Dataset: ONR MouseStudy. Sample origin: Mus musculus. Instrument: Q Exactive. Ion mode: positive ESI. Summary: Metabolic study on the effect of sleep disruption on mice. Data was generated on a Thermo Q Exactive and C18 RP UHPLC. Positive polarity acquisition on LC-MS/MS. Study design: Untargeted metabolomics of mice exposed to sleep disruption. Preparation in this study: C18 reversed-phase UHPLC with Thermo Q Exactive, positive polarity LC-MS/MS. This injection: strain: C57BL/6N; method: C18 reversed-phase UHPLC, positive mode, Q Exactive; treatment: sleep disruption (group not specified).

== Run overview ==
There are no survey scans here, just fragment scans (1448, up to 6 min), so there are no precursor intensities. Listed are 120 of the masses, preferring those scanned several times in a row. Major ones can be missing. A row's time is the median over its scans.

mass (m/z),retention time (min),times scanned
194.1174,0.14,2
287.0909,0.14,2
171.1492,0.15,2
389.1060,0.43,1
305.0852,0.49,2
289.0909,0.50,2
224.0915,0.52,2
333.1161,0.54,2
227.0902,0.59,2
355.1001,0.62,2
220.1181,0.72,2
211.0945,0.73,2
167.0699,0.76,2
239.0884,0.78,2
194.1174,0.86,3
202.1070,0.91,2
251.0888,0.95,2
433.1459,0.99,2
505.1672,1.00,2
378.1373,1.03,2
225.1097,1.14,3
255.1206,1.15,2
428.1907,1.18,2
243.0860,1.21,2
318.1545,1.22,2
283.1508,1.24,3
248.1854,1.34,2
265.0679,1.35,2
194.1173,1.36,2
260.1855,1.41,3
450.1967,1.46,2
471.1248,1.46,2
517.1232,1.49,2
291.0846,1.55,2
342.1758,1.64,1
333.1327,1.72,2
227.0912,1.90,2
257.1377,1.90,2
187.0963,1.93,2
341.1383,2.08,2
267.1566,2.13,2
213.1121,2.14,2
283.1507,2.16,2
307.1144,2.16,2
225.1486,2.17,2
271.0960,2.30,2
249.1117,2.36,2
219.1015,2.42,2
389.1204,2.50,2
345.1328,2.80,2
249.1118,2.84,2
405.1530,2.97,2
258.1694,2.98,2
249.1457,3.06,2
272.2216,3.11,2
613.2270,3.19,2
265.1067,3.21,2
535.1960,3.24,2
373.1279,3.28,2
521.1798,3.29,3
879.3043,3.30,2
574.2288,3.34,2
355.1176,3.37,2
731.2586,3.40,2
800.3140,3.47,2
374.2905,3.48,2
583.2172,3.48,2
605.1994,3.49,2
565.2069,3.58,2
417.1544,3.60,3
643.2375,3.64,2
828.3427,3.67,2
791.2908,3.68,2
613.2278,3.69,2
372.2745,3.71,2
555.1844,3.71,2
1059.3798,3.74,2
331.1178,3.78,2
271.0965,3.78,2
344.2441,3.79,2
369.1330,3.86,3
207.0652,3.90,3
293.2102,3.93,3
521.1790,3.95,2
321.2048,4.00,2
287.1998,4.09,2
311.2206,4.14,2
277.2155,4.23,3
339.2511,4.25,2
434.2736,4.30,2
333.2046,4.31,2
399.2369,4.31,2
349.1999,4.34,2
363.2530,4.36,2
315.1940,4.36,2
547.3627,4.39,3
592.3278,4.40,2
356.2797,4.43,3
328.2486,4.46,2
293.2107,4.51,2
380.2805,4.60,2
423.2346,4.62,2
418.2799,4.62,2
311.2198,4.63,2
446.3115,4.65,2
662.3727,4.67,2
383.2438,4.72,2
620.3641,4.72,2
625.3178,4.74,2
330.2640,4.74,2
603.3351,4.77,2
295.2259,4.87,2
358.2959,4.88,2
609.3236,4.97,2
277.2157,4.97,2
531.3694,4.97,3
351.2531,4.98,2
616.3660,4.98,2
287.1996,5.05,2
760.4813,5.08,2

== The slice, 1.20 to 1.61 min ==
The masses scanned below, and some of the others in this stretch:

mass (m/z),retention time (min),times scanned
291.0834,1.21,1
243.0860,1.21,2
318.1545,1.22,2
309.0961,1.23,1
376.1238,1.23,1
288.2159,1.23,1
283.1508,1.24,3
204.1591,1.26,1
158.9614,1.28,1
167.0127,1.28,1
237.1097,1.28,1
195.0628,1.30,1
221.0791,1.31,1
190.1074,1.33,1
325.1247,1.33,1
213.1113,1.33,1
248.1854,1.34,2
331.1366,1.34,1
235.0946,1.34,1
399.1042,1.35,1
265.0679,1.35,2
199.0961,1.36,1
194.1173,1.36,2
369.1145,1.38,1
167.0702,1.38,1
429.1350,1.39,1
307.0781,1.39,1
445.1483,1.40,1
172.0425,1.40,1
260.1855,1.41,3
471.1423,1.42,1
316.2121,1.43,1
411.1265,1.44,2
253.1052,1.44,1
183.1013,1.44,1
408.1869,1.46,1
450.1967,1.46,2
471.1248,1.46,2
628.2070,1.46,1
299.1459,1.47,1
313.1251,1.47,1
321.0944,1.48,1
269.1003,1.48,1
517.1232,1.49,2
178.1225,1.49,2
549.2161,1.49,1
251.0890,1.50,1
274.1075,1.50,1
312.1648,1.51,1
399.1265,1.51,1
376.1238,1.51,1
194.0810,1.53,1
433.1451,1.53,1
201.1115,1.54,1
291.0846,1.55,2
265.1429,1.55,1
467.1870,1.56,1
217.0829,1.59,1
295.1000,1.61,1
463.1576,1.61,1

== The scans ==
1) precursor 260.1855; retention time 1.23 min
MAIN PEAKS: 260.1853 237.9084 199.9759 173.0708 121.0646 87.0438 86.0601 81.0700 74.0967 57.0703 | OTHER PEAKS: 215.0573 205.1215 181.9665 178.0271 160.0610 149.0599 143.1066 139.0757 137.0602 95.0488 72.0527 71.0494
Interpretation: Best ion formula, uncertain: C13H26NO4+. Confidence 0.61.
Peak formulas, by exact mass:
- 57.0703: C4H9+
- 71.0494: C4H7O+
- 74.0967: C4H12N+
- 81.0700: C6H9+
- 86.0601: C4H8NO+
- 87.0438: C4H7O2+
- 95.0488: C6H7O+
- 121.0646: C8H9O+
- 139.0757: C8H11O2+
- 143.1066: C8H15O2+
- 160.0610: C6H10NO4+
- 260.1853: C13H26NO4+ precursor

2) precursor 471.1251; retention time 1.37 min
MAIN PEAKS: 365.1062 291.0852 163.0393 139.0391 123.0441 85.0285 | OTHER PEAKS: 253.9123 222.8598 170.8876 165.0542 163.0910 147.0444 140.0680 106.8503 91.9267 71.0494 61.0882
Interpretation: [M+K]+ of C19H28O11; a weak lead is OCC1OC(OCCc2ccc(O)cc2)C(OC2OCC(O)C(O)C2O)C(O)C1O or something close to it. Another ion of the same compound would help confirm this. Confidence 0.50.
Peak formulas, by exact mass:
- 71.0494: C4H7O+
- 85.0285: C4H5O2+
- 123.0441: C7H7O2+
- 139.0391: C7H7O3+
- 147.0444: C9H7O2+
- 163.0393: C9H7O3+
- 165.0542: C9H9O3+
- 291.0852: C10H20KO7+
- 365.1062: C14H21O11+

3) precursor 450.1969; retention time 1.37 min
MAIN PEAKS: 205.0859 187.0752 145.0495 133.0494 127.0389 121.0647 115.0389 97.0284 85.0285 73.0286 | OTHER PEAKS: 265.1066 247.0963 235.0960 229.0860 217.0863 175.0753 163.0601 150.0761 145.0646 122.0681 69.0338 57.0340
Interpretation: Elutes with scan 2, and together they fit one molecule, C19H28O11, as [M+K]+ there and [M+NH4]+ here. [M+NH4]+ of C19H28O11; a weak lead is OCC1OC(OCCc2ccc(O)cc2)C(OC2OCC(O)C(O)C2O)C(O)C1O or something close to it. Confidence 0.52.
Chance of each structure for C19H28O11 [M+NH4]+:
- OCC1OC(OCCc2ccc(O)cc2)C(OC2OCC(O)C(O)C2O)C(O)C1O 0.29
- OCCc1ccc(OC2OC(COC3OCC(O)C(O)C3O)C(O)C(O)C2O)cc1 0.09
- Oc1ccc(CCOC2OC(COC3OCC(O)C(O)C3O)C(O)C(O)C2O)cc1 0.08
- Darendoside A, OCC1OC(OCCc2ccc(O)cc2)C(OC2OCC(O)(CO)C2O)C(O)C1O 0.03
- something else 0.51
Peak formulas, by exact mass:
- 57.0340: C3H5O+
- 69.0338: C4H5O+
- 73.0286: C3H5O2+
- 85.0285: C4H5O2+
- 97.0284: C5H5O2+
- 115.0389: C5H7O3+
- 121.0647: C8H9O+
- 127.0389: C6H7O3+
- 133.0494: C5H9O4+
- 145.0495: C6H9O4+
- 145.0646: C10H9O+
- 150.0761: C5H12NO4+
- 163.0601: C6H11O5+
- 175.0753: C11H11O2+
- 187.0752: C12H11O2+
- 205.0859: C12H13O3+
- 217.0863: C13H13O3+
- 229.0860: C14H13O3+
- 235.0960: C13H15O4+
- 247.0963: C14H15O4+

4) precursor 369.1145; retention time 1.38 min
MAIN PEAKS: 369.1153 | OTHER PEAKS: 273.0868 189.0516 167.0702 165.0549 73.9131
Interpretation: [M+Na]+ of C15H22O9; probably aucubin, OCC1=CC(O)C2C=COC(OC3OC(CO)C(O)C(O)C3O)C12 or a near isomer. Confidence 0.80. Class: Prenol lipids.
Chance of each structure for C15H22O9 [M+Na]+:
- aucubin, OCC1=CC(O)C2C=COC(OC3OC(CO)C(O)C(O)C3O)C12 0.48
- something else 0.52
Peak formulas, by exact mass:
- 165.0549: C9H9O3+
- 167.0702: C9H11O3+
- 189.0516: C9H10NaO3+
- 369.1153: C15H22NaO9+ precursor

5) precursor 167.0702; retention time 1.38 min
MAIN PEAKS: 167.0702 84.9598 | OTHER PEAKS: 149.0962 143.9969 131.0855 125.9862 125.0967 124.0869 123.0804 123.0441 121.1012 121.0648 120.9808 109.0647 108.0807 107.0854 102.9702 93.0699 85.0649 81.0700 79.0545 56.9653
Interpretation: C9H11O3+; most likely C9H10O3 as [M+H]+. No structure assigned. Much of the strong signal is not assigned to this ion.

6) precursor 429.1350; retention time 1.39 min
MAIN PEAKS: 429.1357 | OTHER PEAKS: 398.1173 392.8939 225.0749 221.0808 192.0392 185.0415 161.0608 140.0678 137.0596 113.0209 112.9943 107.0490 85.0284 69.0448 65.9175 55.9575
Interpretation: Best ion formula, uncertain: C17H26NaO11+. Another ion of the same compound would help confirm this. Confidence 0.60.
Peak formulas, by exact mass:
- 85.0284: C4H5O2+
- 107.0490: C7H7O+
- 113.0209: C3H6NaO3+
- 185.0415: C6H10NaO5+
- 192.0392: C8H9NaO4+•
- 221.0808: C12H13O4+
- 225.0749: C11H13O5+
- 398.1173: C16H23NaO10+•
- 429.1357: C17H26NaO11+ precursor

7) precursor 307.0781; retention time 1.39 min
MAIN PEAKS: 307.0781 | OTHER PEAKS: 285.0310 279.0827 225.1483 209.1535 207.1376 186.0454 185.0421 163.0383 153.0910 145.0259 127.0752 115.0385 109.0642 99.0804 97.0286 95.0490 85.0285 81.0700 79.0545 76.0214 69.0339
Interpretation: C13H16NaO7+; most likely C13H16O7 as [M+Na]+. No structure assigned. Confidence 0.92.
Chance of each structure for C13H16O7 [M+Na]+:
- Helicin, O=Cc1ccccc1OC1OC(CO)C(O)C(O)C1O 0.25
- Helicid, O=Cc1ccc(OC2OC(CO)C(O)C(O)C2O)cc1 0.13
- Benzoyl-beta-D-glucoside, O=C(OC1OC(CO)C(O)C(O)C1O)c1ccccc1 0.05
- something else 0.57
Peak formulas, by exact mass:
- 69.0339: C4H5O+
- 79.0545: C6H7+
- 81.0700: C6H9+
- 85.0285: C4H5O2+
- 95.0490: C6H7O+
- 99.0804: C6H11O+
- 127.0752: C7H11O2+
- 145.0259: C7H6NaO2+
- 153.0910: C9H13O2+
- 163.0383: C9H7O3+
- 185.0421: C6H10NaO5+
- 307.0781: C13H16NaO7+ precursor

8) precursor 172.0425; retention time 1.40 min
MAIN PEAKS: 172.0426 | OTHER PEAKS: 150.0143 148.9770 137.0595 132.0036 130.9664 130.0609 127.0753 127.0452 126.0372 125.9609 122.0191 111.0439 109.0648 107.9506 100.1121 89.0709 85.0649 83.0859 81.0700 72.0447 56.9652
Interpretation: Best ion formula, uncertain: C7H10NO2S+. This spectrum alone may not be enough to confirm it.

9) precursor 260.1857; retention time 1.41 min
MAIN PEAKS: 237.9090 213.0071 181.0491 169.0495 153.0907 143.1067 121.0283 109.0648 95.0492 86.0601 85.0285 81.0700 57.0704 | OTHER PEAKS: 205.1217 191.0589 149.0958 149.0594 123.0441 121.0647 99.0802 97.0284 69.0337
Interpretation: Best ion formula, uncertain: C13H26NO4+. Confidence 0.59.
Peak formulas, by exact mass:
- 57.0704: C4H9+
- 69.0337: C4H5O+
- 81.0700: C6H9+
- 85.0285: C4H5O2+
- 86.0601: C4H8NO+
- 95.0492: C6H7O+
- 97.0284: C5H5O2+
- 99.0802: C6H11O+
- 109.0648: C7H9O+
- 121.0283: C7H5O2+
- 121.0647: C8H9O+
- 123.0441: C7H7O2+
- 143.1067: C8H15O2+
- 149.0958: C10H13O+

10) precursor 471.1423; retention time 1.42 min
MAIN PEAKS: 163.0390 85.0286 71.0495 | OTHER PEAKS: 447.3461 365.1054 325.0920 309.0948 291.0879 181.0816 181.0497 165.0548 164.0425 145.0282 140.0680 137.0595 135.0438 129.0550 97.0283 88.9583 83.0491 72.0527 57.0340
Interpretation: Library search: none. Formula candidates: C20H27N2O9S+ 0.13. Fragments with one fitting formula: 129.0550 C6H9O3+, 85.0286 C4H5O2+, 71.0495 C4H7O+.

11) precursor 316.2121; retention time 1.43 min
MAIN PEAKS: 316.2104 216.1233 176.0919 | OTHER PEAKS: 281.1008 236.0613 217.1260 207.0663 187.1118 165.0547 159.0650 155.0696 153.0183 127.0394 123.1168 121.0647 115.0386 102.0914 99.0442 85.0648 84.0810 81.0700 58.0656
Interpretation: [M+H]+ of C16H29NO5; best candidate, uncertain: COC(=O)CCC(=O)OCCN1C(C)(C)CC(O)CC1(C)C. Confidence 0.61.
Chance of each structure for C16H29NO5 [M+H]+:
- COC(=O)CCC(=O)OCCN1C(C)(C)CC(O)CC1(C)C 0.61
- C=C(CC(=O)OC)OOCCN1C(C)(C)CC(O)CC1(C)C 0.06
- COC(=O)CCC(=O)OCCN1C(C)(C)CCC(O)C1(C)C 0.03
- something else 0.30
Peak formulas, by exact mass:
- 58.0656: C3H8N+
- 81.0700: C6H9+
- 84.0810: C5H10N+
- 85.0648: C5H9O+
- 121.0647: C8H9O+
- 123.1168: C9H15+
- 153.0183: C7H5O4+
- 155.0696: C8H11O3+
- 159.0650: C7H11O4+
- 165.0547: C9H9O3+
- 176.0919: C7H14NO4+
- 187.1118: C13H15O+
- 216.1233: C10H18NO4+
- 316.2104: C16H30NO5+ precursor

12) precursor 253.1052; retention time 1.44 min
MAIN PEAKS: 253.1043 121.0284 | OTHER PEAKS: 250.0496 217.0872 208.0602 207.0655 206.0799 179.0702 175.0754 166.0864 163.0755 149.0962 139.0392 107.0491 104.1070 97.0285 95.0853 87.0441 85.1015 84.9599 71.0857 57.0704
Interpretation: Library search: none. No confident formula. Fragments with one fitting formula: 104.1070 C5H14NO+, 95.0853 C7H11+, 87.0441 C4H7O2+, 71.0857 C5H11+, 57.0704 C4H9+.

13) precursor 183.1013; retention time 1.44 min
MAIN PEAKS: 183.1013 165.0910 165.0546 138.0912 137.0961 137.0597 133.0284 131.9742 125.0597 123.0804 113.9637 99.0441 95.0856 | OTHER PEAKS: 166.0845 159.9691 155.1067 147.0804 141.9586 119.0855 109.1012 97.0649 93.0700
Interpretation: C10H15O3+; most likely C10H14O3 as [M+H]+. No structure assigned. Confidence 0.82.
Peak formulas, by exact mass:
- 93.0700: C7H9+ (loss of C3H6O3)
- 95.0856: C7H11+ (loss of C3H4O3)
- 97.0649: C6H9O+ (loss of C4H6O2)
- 99.0441: C5H7O2+ (loss of C5H8O)
- 109.1012: C8H13+ (loss of C2H2O3)
- 119.0855: C9H11+ (loss of CH2O2 + H2O)
- 123.0804: C8H11O+ (loss of C2H4O2)
- 125.0597: C7H9O2+ (loss of C3H6O)
- 137.0961: C9H13O+ (loss of CH2O2)
- 147.0804: C10H11O+ (loss of 2 H2O)
- 155.1067: C9H15O2+ (loss of CO)
- 165.0910: C10H13O2+ (loss of H2O)
- 183.1013: C10H15O3+ precursor

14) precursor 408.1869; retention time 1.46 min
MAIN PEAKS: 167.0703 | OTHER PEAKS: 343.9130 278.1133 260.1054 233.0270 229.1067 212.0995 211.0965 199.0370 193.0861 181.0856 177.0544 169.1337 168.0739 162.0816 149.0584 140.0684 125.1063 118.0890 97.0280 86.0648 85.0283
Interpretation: [M+NH4]+ of C17H26O10; a weak lead is COc1cc(CC(O)CO)cc(OC)c1OC1OC(CO)C(O)C(O)C1O or something close to it. Confidence 0.51.
Peak formulas, by exact mass:
- 167.0703: C9H11O3+
- 177.0544: C10H9O3+
- 193.0861: C11H13O3+
- 211.0965: C11H15O4+
- 229.1067: C11H17O5+

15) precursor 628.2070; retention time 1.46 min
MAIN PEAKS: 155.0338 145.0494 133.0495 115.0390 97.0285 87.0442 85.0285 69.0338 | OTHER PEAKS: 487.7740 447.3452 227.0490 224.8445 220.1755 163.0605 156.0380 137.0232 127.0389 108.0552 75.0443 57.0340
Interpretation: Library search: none. No confident formula. Fragments with one fitting formula: 115.0390 C5H7O3+, 87.0442 C4H7O2+, 85.0285 C4H5O2+, 69.0338 C4H5O+.

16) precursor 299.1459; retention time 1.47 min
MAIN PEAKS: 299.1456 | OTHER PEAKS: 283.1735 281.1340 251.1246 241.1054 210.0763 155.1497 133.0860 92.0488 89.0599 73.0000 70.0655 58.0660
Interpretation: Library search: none. No confident formula. Fragments with one fitting formula: 92.0488 C6H6N+, 89.0599 C4H9O2+, 70.0655 C4H8N+, 58.0660 C3H8N+.

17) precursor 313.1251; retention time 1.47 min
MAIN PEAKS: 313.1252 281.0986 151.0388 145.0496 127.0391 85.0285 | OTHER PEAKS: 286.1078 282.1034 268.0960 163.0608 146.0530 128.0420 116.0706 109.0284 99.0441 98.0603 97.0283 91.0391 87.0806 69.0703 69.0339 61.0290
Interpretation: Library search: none. No confident formula. Losses from the precursor: CH4O to 281.0986. Fragments with one fitting formula: 116.0706 C5H10NO2+, 98.0603 C5H8NO+, 91.0391 C3H7O3+, 85.0285 C4H5O2+, 69.0703 C5H9+, 69.0339 C4H5O+.

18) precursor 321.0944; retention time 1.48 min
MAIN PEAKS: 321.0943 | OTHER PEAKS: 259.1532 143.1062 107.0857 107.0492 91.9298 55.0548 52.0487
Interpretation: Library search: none. Formula candidates: C14H18NaO7+ 0.34; C9H22O10P+ 0.12. Fragments with one fitting formula: 107.0857 C8H11+, 55.0548 C4H7+.

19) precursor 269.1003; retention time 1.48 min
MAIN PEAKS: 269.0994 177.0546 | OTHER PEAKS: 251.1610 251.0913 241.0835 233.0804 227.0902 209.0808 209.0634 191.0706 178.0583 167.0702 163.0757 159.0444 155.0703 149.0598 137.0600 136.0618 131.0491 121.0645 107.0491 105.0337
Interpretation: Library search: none. Formula candidates: C13H17O6+ 0.66. The first would be C13H16O6 as [M+H]+. Under C13H17O6+: assigned product ions: 251.0913 C13H15O5+, 227.0902 C11H15O5+, 209.0808 C11H13O4+, 191.0706 C11H11O3+, 177.0546 C10H9O3+, 167.0702 C9H11O3+, 159.0444 C10H7O2+, 149.0598 C9H9O2+, 131.0491 C9H7O+, 121.0645 C8H9O+, 107.0491 C7H7O+.

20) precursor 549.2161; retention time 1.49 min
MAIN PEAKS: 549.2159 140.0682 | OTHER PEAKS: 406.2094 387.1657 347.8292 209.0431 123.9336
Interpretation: Best ion formula, uncertain: C23H34N4NaO10+. Another ion of the same compound would help confirm this. Confidence 0.72.
Peak formulas, by exact mass:
- 140.0682: C5H11NNaO2+
- 549.2159: C23H34N4NaO10+ precursor

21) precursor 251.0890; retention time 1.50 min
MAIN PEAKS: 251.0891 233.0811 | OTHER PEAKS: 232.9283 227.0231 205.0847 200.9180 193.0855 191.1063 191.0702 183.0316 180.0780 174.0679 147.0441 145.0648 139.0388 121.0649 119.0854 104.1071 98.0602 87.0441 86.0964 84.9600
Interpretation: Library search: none. Formula candidates: C7H16N4O4P+ 0.24. Losses from the precursor: CH2O2 to 205.0847. Fragments with one fitting formula: 119.0854 C9H11+, 104.1071 C5H14NO+, 87.0441 C4H7O2+, 86.0964 C5H12N+.

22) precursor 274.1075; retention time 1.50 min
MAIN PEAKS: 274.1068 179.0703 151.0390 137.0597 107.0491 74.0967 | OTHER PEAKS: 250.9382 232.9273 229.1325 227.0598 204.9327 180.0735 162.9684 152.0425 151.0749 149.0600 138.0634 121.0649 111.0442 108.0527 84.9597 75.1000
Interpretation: Best ion formula, uncertain: C15H16NO4+. Confidence 0.65.
Peak formulas, by exact mass:
- 107.0491: C7H7O+
- 149.0600: C9H9O2+
- 151.0390: C8H7O3+
- 179.0703: C10H11O3+ (loss of C5H5NO)
- 274.1068: C15H16NO4+ precursor

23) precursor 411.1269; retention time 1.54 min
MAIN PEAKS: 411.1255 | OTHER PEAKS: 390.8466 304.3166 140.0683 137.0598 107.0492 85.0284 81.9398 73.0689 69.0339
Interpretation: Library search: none. No confident formula. Fragments with one fitting formula: 85.0284 C4H5O2+, 69.0339 C4H5O+.

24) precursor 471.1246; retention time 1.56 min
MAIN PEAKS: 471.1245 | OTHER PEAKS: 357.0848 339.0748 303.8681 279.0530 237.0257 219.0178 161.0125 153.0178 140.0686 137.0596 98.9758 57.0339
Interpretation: Best ion formula, uncertain: C22H24NaO10+. This scan alone may not settle the call.

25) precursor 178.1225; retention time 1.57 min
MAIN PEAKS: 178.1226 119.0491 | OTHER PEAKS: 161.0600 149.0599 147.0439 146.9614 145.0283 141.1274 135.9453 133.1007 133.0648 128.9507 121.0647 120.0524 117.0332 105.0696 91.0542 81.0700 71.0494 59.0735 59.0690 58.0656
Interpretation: The ion is C11H16NO+. Confidence 1.00.
Chance of each structure for C11H16NO [M]+:
- (3-formylphenyl)methyl-trimethylazanium, C[N+](C)(C)Cc1cccc(C=O)c1 0.34
- (2-formylphenyl)methyl-trimethylazanium, C[N+](C)(C)Cc1ccccc1C=O 0.27
- trimethyl(phenacyl)azanium, C[N+](C)(C)CC(=O)c1ccccc1 0.16
- (4-formylphenyl)methyl-trimethylazanium, C[N+](C)(C)Cc1ccc(C=O)cc1 0.04
- something else 0.19
Peak formulas, by exact mass:
- 58.0656: C3H8N+
- 91.0542: C7H7+ (loss of C4H9NO)
- 119.0491: C8H7O+ (loss of C3H9N)
- 178.1226: C11H16NO+ precursor

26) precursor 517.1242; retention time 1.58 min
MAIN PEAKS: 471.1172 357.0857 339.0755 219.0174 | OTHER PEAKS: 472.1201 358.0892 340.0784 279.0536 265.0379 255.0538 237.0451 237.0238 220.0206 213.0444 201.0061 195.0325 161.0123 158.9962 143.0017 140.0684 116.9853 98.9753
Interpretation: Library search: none. Formula candidates: C22H26N2NaO9S+ 0.45. Losses from the precursor: CH2O2 to 471.1172.

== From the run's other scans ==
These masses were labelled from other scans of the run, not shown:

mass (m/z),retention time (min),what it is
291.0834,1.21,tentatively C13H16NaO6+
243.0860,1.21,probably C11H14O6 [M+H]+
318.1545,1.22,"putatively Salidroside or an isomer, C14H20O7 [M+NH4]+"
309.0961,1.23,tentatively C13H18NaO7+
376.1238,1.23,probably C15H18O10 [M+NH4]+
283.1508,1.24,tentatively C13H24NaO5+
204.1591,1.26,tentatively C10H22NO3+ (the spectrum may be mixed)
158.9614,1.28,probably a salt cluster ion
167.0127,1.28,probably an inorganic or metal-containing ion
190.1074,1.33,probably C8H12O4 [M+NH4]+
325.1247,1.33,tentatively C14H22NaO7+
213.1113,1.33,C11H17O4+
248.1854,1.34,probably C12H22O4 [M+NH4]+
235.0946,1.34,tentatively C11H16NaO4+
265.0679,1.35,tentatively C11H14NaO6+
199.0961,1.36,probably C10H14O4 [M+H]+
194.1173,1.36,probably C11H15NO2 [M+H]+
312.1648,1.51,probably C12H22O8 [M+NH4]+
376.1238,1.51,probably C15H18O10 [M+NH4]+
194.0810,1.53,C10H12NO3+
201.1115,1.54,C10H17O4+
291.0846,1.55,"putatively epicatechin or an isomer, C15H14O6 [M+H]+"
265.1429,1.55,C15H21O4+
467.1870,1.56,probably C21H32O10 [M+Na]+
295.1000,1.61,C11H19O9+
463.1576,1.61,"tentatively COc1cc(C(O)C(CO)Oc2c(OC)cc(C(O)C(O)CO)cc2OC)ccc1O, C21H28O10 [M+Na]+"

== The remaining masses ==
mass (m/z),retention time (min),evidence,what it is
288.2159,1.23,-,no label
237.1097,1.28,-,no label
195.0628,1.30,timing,probably [M+Na]+ of the molecule that gives 190.1074 (C8H12O4)
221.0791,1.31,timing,probably [M+Na]+ of the molecule that gives 199.0961 (C10H14O4)
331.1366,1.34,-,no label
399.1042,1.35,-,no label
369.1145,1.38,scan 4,"likely aucubin or an isomer, C15H22O9 [M+Na]+"
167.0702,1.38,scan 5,probably C9H10O3 [M+H]+ (the spectrum may be mixed)
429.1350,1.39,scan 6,tentatively C17H26NaO11+
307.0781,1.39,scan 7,probably C13H16O7 [M+Na]+
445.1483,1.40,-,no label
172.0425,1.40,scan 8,tentatively C7H10NO2S+
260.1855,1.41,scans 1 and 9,tentatively C13H26NO4+
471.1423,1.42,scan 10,no label
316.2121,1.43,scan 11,"tentatively COC(=O)CCC(=O)OCCN1C(C)(C)CC(O)CC1(C)C, C16H29NO5 [M+H]+, usually a lab contaminant"
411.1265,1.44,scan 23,no label
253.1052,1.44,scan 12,no label
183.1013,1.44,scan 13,probably C10H14O3 [M+H]+
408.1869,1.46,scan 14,"tentatively COc1cc(CC(O)CO)cc(OC)c1OC1OC(CO)C(O)C(O)C1O or an isomer, C17H26O10 [M+NH4]+"
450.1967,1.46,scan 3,"tentatively OCC1OC(OCCc2ccc(O)cc2)C(OC2OCC(O)C(O)C2O)C(O)C1O or an isomer, C19H28O11 [M+NH4]+"
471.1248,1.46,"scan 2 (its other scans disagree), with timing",probably [M+K]+ of the molecule that gives 450.1967 (C19H28O11)
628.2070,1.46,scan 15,no label
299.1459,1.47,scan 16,no label
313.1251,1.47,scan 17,no label
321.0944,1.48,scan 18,no label
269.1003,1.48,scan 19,no label
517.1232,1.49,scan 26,no label
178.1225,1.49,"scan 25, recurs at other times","C11H16NO+ (perhaps background, or a peak's tail)"
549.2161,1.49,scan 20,tentatively C23H34N4NaO10+
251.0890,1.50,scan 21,no label
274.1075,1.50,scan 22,tentatively C15H16NO4+
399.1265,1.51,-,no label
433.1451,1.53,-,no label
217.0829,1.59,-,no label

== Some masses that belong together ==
- At 1.33 min, 2 masses probably come from one molecule, C8H12O4: 190.1074 [M+NH4]+ and 195.0628 [M+Na]+.
- At 1.36 min, 2 masses probably come from one molecule, C10H14O4: 199.0961 [M+H]+ and 221.0791 [M+Na]+.
- At 1.46 min, 2 masses probably come from one molecule, tentatively OCC1OC(OCCc2ccc(O)cc2)C(OC2OCC(O)C(O)C2O)C(O)C1O or an isomer (C19H28O11): 450.1967 [M+NH4]+ and 471.1248 [M+K]+.